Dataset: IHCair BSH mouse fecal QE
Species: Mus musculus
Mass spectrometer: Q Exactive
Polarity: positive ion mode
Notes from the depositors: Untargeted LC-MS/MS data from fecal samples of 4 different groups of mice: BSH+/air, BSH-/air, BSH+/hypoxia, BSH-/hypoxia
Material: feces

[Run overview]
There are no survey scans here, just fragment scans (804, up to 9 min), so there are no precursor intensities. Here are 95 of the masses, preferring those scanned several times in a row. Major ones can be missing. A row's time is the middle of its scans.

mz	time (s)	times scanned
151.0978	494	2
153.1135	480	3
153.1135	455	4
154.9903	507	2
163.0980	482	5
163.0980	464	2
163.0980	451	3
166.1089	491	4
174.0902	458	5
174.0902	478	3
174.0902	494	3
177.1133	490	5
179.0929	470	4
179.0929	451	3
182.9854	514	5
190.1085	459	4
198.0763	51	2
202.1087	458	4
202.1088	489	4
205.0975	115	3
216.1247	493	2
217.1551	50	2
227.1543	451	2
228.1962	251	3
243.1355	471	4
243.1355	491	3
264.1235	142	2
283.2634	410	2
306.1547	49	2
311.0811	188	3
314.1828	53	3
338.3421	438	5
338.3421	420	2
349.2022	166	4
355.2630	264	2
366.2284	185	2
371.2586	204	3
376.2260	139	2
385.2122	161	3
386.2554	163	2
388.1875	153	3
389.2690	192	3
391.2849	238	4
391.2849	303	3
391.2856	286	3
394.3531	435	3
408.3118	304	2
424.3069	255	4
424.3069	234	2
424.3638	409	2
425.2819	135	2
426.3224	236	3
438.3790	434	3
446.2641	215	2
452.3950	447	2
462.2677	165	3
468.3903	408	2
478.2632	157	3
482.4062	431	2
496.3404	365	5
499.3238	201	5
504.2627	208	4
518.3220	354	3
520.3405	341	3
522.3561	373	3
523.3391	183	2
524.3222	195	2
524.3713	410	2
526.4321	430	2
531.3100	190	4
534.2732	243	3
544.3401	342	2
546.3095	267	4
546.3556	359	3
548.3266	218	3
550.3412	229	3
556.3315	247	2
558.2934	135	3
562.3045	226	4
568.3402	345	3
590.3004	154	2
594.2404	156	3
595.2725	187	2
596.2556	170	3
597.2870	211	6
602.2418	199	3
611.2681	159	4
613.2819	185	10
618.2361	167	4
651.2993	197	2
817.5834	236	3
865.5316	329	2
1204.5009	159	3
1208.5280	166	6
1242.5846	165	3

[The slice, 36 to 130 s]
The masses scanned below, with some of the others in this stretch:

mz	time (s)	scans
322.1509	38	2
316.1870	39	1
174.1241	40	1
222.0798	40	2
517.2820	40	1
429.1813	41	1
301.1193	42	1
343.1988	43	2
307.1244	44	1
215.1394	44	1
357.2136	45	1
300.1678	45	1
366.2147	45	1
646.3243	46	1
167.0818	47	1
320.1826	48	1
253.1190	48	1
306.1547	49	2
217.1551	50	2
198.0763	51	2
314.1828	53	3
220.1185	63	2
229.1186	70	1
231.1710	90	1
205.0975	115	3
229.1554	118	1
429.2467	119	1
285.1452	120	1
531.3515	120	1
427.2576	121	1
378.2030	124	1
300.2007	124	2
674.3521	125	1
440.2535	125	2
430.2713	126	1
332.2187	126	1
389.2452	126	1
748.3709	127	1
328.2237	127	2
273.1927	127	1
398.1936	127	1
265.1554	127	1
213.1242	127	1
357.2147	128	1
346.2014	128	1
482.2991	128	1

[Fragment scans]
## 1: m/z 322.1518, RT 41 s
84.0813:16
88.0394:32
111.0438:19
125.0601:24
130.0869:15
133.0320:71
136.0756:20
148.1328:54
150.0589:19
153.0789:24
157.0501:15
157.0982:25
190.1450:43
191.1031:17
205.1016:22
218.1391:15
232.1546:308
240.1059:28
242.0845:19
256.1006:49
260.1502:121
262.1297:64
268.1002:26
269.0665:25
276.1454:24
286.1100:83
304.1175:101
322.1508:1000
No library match. Formula: undetermined. Neutral losses: C2H4O2 to 262.1297. Low-mass fragments fit 157.0501 C7H9O4+, 136.0756 C8H10NO+, 125.0601 C7H9O2+, 111.0438 C6H7O2+, 88.0394 C3H6NO2+, 84.0813 C5H10N+.

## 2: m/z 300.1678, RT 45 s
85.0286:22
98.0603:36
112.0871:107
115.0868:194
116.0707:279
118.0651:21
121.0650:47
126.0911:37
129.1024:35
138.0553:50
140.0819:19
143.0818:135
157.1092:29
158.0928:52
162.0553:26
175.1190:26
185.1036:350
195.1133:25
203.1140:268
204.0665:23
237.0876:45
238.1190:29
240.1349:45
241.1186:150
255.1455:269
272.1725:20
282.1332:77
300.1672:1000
Likely formula C12H21N5O4 ([M+H]+, ion C12H22N5O4+). This scan alone may not settle the call.
Ranked candidates for C12H21N5O4 [M+H]+: 0.12 N=C(N)NCCCC(NC=O)C(=O)N1CCCC1C(=O)O (in silico); 0.88 something else
Peak assignments: 85.0286 C4H5O2+; 98.0603 C5H8NO+; 112.0871 C5H10N3+; 115.0868 C5H11N2O+; 116.0707 C5H10NO2+; 118.0651 C8H8N+; 121.0650 C8H9O+; 126.0911 C7H12NO+; 129.1024 C6H13N2O+; 138.0553 C7H8NO2+; 140.0819 C6H10N3O+; 143.0818 C6H11N2O2+; 157.1092 C6H13N4O+; 158.0928 C6H12N3O2+; 162.0553 C9H8NO2+; 175.1190 C6H15N4O2+; 185.1036 C7H13N4O2+; 195.1133 C10H15N2O2+; 203.1140 C7H15N4O3+ loss of C5H7NO; 238.1190 C11H16N3O3+ loss of CH6N2O; 240.1349 C11H18N3O3+ loss of CH4N2O; 241.1186 C11H17N2O4+ loss of CH5N3; 255.1455 C11H19N4O3+ loss of CH3NO; 272.1725 C11H22N5O3+ loss of CO; 282.1332 C12H18N4O4+•; 300.1672 C12H22N5O4+ precursor

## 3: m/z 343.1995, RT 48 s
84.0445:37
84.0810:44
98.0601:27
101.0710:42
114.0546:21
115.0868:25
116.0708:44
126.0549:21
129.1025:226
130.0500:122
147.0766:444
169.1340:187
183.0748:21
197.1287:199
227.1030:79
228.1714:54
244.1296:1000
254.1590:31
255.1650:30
[M+H]+ of C15H26N4O5; a weak lead is Val-Pro-Gln, CC(C)C(N)C(=O)N1CCCC1C(=O)NC(CCC(N)=O)C(=O)O or something close to it.
Peak assignments: 84.0810 C5H10N+; 101.0710 C4H9N2O+; 116.0708 C5H10NO2+; 129.1025 C6H13N2O+; 130.0500 C5H8NO3+; 147.0766 C5H11N2O3+; 169.1340 C9H17N2O+; 197.1287 C10H17N2O2+; 227.1030 C10H15N2O4+; 228.1714 C11H22N3O2+; 244.1296 C10H18N3O4+ loss of C5H9NO

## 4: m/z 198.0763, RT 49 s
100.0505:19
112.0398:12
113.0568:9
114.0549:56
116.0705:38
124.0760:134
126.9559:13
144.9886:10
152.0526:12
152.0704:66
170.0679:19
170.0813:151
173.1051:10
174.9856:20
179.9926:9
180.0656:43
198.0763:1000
Likely Succinyl-L-proline, O=C(O)CCC(=O)N1CCCC1C(=O)O (C9H13NO5, [M+H-H2O]+).
Ranked candidates for C9H13NO5 [M+H-H2O]+: 0.80 Succinyl-L-proline, O=C(O)CCC(=O)N1CCCC1C(=O)O; 0.20 something else
Peak assignments: 112.0398 C5H6NO2+ loss of C4H6O2; 114.0549 C5H8NO2+ loss of C4H4O2; 116.0705 C5H10NO2+ loss of C4H2O2; 124.0760 C7H10NO+ loss of C2H2O3; 152.0704 C8H10NO2+ loss of CH2O2; 170.0813 C8H12NO3+ loss of CO; 180.0656 C9H10NO3+ loss of H2O; 198.0763 C9H12NO4+ precursor

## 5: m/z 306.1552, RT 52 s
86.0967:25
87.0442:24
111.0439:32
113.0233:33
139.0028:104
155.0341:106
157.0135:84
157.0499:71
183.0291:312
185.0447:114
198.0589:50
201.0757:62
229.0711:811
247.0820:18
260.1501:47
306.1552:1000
Ion formula probably C13H24NO7+.
Peak assignments: 113.0233 C5H5O3+; 155.0341 C7H7O4+; 157.0135 C6H5O5+; 157.0499 C7H9O4+; 201.0757 C9H13O5+; 229.0711 C10H13O6+; 260.1501 C12H22NO5+ loss of CH2O2; 306.1552 C13H24NO7+ precursor

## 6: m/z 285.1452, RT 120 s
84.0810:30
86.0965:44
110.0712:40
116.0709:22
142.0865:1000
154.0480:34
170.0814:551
Ion formula probably C13H21N2O5+.
Peak assignments: 86.0965 C5H12N+; 142.0865 C7H12NO2+; 170.0814 C8H12NO3+

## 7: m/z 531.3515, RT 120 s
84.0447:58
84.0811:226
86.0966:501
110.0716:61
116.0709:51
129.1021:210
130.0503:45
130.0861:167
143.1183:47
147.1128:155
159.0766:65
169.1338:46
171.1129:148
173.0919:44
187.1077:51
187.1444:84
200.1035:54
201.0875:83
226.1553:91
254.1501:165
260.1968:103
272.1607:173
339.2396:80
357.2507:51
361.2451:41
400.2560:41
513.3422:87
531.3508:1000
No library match. Ranked ion formulas (unconfirmed): C24H47N6O7+, score 0.15. Neutral losses: H2O to 513.3422. Low-mass fragments fit 173.0919 C7H13N2O3+, 171.1129 C8H15N2O2+, 169.1338 C9H17N2O+, 159.0766 C6H11N2O3+, 147.1128 C6H15N2O2+, 143.1183 C7H15N2O+, 130.0861 C6H12NO2+, 130.0503 C5H8NO3+, 129.1021 C6H13N2O+, 116.0709 C5H10NO2+, 110.0716 C5H8N3+, 86.0966 C5H12N+, 84.0811 C5H10N+, 84.0447 C4H6NO+.

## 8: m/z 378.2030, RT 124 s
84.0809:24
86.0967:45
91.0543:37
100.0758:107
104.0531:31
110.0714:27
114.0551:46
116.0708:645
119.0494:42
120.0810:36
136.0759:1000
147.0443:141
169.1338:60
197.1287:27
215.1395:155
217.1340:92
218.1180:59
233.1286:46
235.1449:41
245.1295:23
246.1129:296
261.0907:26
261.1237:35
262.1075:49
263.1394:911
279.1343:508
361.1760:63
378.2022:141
[M+H]+ of C19H27N3O5; a weak lead is Val-Tyr-Pro, CC(C)C(N)C(=O)NC(Cc1ccc(O)cc1)C(=O)N1CCCC1C(=O)O or something close to it.
Ranked candidates for C19H27N3O5 [M+H]+: 0.13 Val-Tyr-Pro, CC(C)C(N)C(=O)NC(Cc1ccc(O)cc1)C(=O)N1CCCC1C(=O)O; 0.11 NCCCCC(=O)NC(Cc1ccc(O)cc1)C(=O)N1CCCC1C(=O)O (in silico); 0.07 Tyr-Val-Pro, CC(C)C(NC(=O)C(N)Cc1ccc(O)cc1)C(=O)N1CCCC1C(=O)O; 0.69 something else
Peak assignments: 86.0967 C5H12N+; 100.0758 C5H10NO+; 114.0551 C5H8NO2+; 116.0708 C5H10NO2+; 119.0494 C8H7O+; 136.0759 C8H10NO+; 147.0443 C9H7O2+; 169.1338 C9H17N2O+; 215.1395 C10H19N2O3+; 217.1340 C13H17N2O+; 218.1180 C13H16NO2+; 233.1286 C13H17N2O2+; 235.1449 C13H19N2O2+; 246.1129 C14H16NO3+; 262.1075 C14H16NO4+; 263.1394 C14H19N2O3+; 279.1343 C14H19N2O4+ loss of C5H9NO; 361.1760 C19H25N2O5+ loss of NH3; 378.2022 C19H28N3O5+ precursor

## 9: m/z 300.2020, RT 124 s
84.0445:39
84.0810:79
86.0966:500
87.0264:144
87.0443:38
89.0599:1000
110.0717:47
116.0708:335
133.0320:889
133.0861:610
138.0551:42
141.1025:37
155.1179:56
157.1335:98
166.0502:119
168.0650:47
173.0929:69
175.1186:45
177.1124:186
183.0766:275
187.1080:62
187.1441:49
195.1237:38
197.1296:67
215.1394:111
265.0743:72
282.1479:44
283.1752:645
Ion formula probably C12H30NO7+.
Peak assignments: 84.0810 C5H10N+; 86.0966 C5H12N+; 89.0599 C4H9O2+; 116.0708 C5H10NO2+; 133.0861 C6H13O3+; 138.0551 C7H8NO2+; 283.1752 C12H27O7+ loss of NH3

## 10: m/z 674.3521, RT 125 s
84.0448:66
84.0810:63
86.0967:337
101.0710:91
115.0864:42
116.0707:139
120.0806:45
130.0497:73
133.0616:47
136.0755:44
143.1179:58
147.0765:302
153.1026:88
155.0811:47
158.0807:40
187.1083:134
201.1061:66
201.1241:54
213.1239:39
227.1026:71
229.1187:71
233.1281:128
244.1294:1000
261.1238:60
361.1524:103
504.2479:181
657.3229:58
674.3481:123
Likely formula C30H49N7O9 ([M+Na]+, ion C30H49N7NaO9+). This ion alone may not settle the call.
Peak assignments: 84.0448 C4H6NO+; 84.0810 C5H10N+; 86.0967 C5H12N+; 101.0710 C4H9N2O+; 115.0864 C5H11N2O+; 116.0707 C5H10NO2+; 120.0806 C8H10N+; 130.0497 C5H8NO3+; 133.0616 C4H9N2O3+; 136.0755 C8H10NO+; 143.1179 C7H15N2O+; 147.0765 C5H11N2O3+; 153.1026 C8H13N2O+; 155.0811 C7H11N2O2+; 158.0807 C7H12NO3+; 187.1083 C8H15N2O3+; 201.1241 C9H17N2O3+; 229.1187 C10H17N2O4+; 233.1281 C13H17N2O2+; 261.1238 C14H17N2O3+; 657.3229 C30H46N6NaO9+ loss of NH3; 674.3481 C30H49N7NaO9+ precursor

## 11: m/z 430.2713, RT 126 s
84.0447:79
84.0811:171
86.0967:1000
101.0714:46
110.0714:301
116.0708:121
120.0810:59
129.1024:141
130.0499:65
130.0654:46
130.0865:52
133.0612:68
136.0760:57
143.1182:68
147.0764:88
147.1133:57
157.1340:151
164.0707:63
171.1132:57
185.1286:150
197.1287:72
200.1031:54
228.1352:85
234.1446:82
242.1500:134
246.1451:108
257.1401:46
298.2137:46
Ion formula probably C24H36N3O4+.
Peak assignments: 84.0447 C4H6NO+; 84.0811 C5H10N+; 86.0967 C5H12N+; 101.0714 C4H9N2O+; 110.0714 C5H8N3+; 116.0708 C5H10NO2+; 120.0810 C8H10N+; 129.1024 C6H13N2O+; 130.0499 C5H8NO3+; 130.0654 C9H8N+; 130.0865 C6H12NO2+; 133.0612 C4H9N2O3+; 136.0760 C8H10NO+; 143.1182 C7H15N2O+; 147.0764 C5H11N2O3+; 147.1133 C6H15N2O2+; 157.1340 C8H17N2O+; 164.0707 C9H10NO2+; 171.1132 C8H15N2O2+; 185.1286 C9H17N2O2+; 197.1287 C10H17N2O2+; 200.1031 C8H14N3O3+; 228.1352 C10H18N3O3+; 234.1446 C9H20N3O4+; 242.1500 C11H20N3O3+; 246.1451 C10H20N3O4+; 298.2137 C15H28N3O3+

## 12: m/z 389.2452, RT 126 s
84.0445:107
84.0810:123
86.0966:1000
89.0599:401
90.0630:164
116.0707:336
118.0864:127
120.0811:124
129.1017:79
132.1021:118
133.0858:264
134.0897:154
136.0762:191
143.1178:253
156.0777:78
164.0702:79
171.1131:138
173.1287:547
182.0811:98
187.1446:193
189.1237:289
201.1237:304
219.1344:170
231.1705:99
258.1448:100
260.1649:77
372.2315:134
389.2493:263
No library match. Formula: undetermined. Low-mass fragments fit 173.1287 C8H17N2O2+, 171.1131 C8H15N2O2+, 143.1178 C7H15N2O+, 136.0762 C8H10NO+, 133.0858 C6H13O3+, 132.1021 C6H14NO2+, 120.0811 C8H10N+, 118.0864 C5H12NO2+, 116.0707 C5H10NO2+, 89.0599 C4H9O2+, 86.0966 C5H12N+, 84.0810 C5H10N+, 84.0445 C4H6NO+.

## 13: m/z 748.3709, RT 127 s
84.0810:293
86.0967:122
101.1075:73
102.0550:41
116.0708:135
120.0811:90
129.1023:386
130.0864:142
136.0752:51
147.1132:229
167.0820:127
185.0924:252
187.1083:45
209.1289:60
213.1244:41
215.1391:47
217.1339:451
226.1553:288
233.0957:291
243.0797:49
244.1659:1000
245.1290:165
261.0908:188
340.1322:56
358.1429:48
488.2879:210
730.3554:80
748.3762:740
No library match. Ranked ion formulas (unconfirmed): C43H50N5O7+, score 0.08. Low-mass fragments fit 167.0820 C8H11N2O2+, 147.1132 C6H15N2O2+, 130.0864 C6H12NO2+, 129.1023 C6H13N2O+, 120.0811 C8H10N+, 116.0708 C5H10NO2+, 101.1075 C5H13N2+, 86.0967 C5H12N+, 84.0810 C5H10N+.

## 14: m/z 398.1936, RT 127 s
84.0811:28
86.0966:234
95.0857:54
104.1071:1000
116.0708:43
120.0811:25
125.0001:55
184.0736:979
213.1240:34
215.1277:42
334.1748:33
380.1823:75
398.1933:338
Likely formula C16H32NO8P ([M+H]+, ion C16H33NO8P+). Class: Glycerophospholipids. This scan alone may not settle the call.
Ranked candidates for C16H32NO8P [M+H]+: 0.13 CCCC(=O)OCC(COP(=O)([O-])OCC[N+](C)(C)C)OC(=O)CCC; 0.06 CCCCCC(=O)OCC(COP(=O)([O-])OCC[N+](C)(C)C)OC(C)=O; 0.81 something else
Peak assignments: 86.0966 C5H12N+; 95.0857 C7H11+; 104.1071 C5H14NO+; 116.0708 C5H10NO2+; 125.0001 C2H6O4P+; 184.0736 C5H15NO4P+; 215.1277 C11H19O4+; 380.1823 C16H31NO7P+ loss of H2O; 398.1933 C16H33NO8P+ precursor

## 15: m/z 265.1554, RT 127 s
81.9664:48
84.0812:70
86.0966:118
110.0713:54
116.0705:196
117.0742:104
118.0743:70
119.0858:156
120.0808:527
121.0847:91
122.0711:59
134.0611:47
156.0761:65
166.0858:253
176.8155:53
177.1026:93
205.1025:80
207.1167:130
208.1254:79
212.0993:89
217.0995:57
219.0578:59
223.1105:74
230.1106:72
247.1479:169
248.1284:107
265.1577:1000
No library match. Ranked ion formulas (unconfirmed): C14H21N2O3+, score 0.89. If right, neutral C14H20N2O3, [M+H]+. If C14H21N2O3+: assigned ions: 248.1284 C14H18NO3+, 177.1026 C10H13N2O+, 166.0858 C9H12NO2+, 134.0611 C8H8NO+, 120.0808 C8H10N+, 119.0858 C9H11+, 116.0705 C5H10NO2+, 86.0966 C5H12N+, 84.0812 C5H10N+. Neutral losses: NH3 to 248.1284.

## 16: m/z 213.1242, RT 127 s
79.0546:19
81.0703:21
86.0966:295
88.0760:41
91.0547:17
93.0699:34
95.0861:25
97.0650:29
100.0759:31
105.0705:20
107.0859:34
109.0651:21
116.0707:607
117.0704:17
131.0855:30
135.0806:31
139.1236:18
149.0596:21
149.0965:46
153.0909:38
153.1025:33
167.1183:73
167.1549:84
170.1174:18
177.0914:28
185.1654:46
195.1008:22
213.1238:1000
[M+H]+ of C10H16N2O3; a weak lead is Pro-Pro, O=C(O)C1CCCN1C(=O)C1CCCN1 or something close to it.
Peak assignments: 86.0966 C5H12N+; 88.0760 C4H10NO+; 93.0699 C7H9+; 95.0861 C7H11+; 97.0650 C6H9O+; 100.0759 C5H10NO+; 107.0859 C8H11+; 116.0707 C5H10NO2+ loss of C5H7NO; 135.0806 C9H11O+ loss of CH6N2O2; 153.0909 C9H13O2+ loss of CH4N2O; 153.1025 C8H13N2O+ loss of C2H4O2; 167.1183 C9H15N2O+ loss of CH2O2; 213.1238 C10H17N2O3+ precursor

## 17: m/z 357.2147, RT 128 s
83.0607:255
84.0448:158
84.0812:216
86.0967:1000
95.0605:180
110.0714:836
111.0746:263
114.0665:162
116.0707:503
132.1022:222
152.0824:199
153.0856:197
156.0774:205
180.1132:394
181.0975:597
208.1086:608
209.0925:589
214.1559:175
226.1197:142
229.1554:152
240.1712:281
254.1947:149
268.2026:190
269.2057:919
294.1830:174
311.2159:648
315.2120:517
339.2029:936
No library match. Formula: undetermined. Low-mass fragments fit 152.0824 C7H10N3O+, 132.1022 C6H14NO2+, 116.0707 C5H10NO2+, 114.0665 C4H8N3O+, 110.0714 C5H8N3+, 95.0605 C5H7N2+, 86.0967 C5H12N+, 84.0812 C5H10N+, 84.0448 C4H6NO+, 83.0607 C4H7N2+.

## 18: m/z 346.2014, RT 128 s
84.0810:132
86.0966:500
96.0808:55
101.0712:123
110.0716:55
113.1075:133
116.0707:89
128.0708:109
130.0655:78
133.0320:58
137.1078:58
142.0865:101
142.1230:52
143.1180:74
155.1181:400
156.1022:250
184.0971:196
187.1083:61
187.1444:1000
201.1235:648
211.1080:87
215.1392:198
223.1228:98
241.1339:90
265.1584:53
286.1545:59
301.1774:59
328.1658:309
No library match. Formula: undetermined. Low-mass fragments fit 156.1022 C8H14NO2+, 155.1181 C8H15N2O+, 143.1180 C7H15N2O+, 142.1230 C8H16NO+, 142.0865 C7H12NO2+, 137.1078 C8H13N2+, 130.0655 C9H8N+, 128.0708 C6H10NO2+, 116.0707 C5H10NO2+, 113.1075 C6H13N2+, 110.0716 C5H8N3+, 101.0712 C4H9N2O+, 96.0808 C6H10N+, 86.0966 C5H12N+, 84.0810 C5H10N+.

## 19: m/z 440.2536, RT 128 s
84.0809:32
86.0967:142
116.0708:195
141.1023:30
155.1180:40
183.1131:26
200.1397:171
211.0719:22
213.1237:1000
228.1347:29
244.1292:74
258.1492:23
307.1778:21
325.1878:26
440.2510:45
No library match. Formula: undetermined. Low-mass fragments fit 116.0708 C5H10NO2+, 86.0967 C5H12N+.

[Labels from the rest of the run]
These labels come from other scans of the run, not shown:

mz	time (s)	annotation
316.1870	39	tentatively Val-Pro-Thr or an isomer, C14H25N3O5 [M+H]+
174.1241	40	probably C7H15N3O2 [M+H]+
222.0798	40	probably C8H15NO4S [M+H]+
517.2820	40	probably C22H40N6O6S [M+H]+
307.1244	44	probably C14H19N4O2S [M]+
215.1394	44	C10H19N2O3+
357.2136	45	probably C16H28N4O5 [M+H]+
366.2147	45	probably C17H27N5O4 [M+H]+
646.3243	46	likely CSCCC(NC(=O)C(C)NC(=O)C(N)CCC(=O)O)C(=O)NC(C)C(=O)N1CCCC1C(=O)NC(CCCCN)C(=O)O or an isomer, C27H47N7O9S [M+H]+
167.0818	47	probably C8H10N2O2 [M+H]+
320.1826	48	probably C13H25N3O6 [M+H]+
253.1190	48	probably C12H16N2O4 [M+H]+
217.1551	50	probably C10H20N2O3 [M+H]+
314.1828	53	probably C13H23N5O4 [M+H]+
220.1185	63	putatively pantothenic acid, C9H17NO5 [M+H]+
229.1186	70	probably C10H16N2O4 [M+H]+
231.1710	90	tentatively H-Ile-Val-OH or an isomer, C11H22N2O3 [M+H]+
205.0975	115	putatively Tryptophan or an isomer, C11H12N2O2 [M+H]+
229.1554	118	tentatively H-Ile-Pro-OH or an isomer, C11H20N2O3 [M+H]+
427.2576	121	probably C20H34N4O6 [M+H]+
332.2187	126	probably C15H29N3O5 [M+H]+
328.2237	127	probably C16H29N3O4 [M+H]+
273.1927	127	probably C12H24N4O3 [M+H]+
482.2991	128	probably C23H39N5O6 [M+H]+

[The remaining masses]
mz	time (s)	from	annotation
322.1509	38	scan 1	no label
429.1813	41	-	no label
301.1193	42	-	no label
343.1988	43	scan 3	tentatively Val-Pro-Gln or an isomer, C15H26N4O5 [M+H]+
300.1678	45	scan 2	probably C12H21N5O4 [M+H]+
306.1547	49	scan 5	tentatively C13H24NO7+
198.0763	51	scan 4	likely Succinyl-L-proline, C9H13NO5 [M+H-H2O]+
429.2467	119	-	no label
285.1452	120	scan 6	tentatively C13H21N2O5+
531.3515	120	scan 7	no label
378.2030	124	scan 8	tentatively Val-Tyr-Pro or an isomer, C19H27N3O5 [M+H]+
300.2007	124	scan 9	tentatively C12H30NO7+
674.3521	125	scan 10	probably C30H49N7O9 [M+Na]+
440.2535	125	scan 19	no label
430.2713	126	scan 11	tentatively C24H36N3O4+
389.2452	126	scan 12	no label
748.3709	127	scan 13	no label
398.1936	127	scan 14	probably C16H32NO8P [M+H]+
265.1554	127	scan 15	no label
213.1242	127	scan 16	tentatively Pro-Pro or an isomer, C10H16N2O3 [M+H]+
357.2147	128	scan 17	no label
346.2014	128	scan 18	no label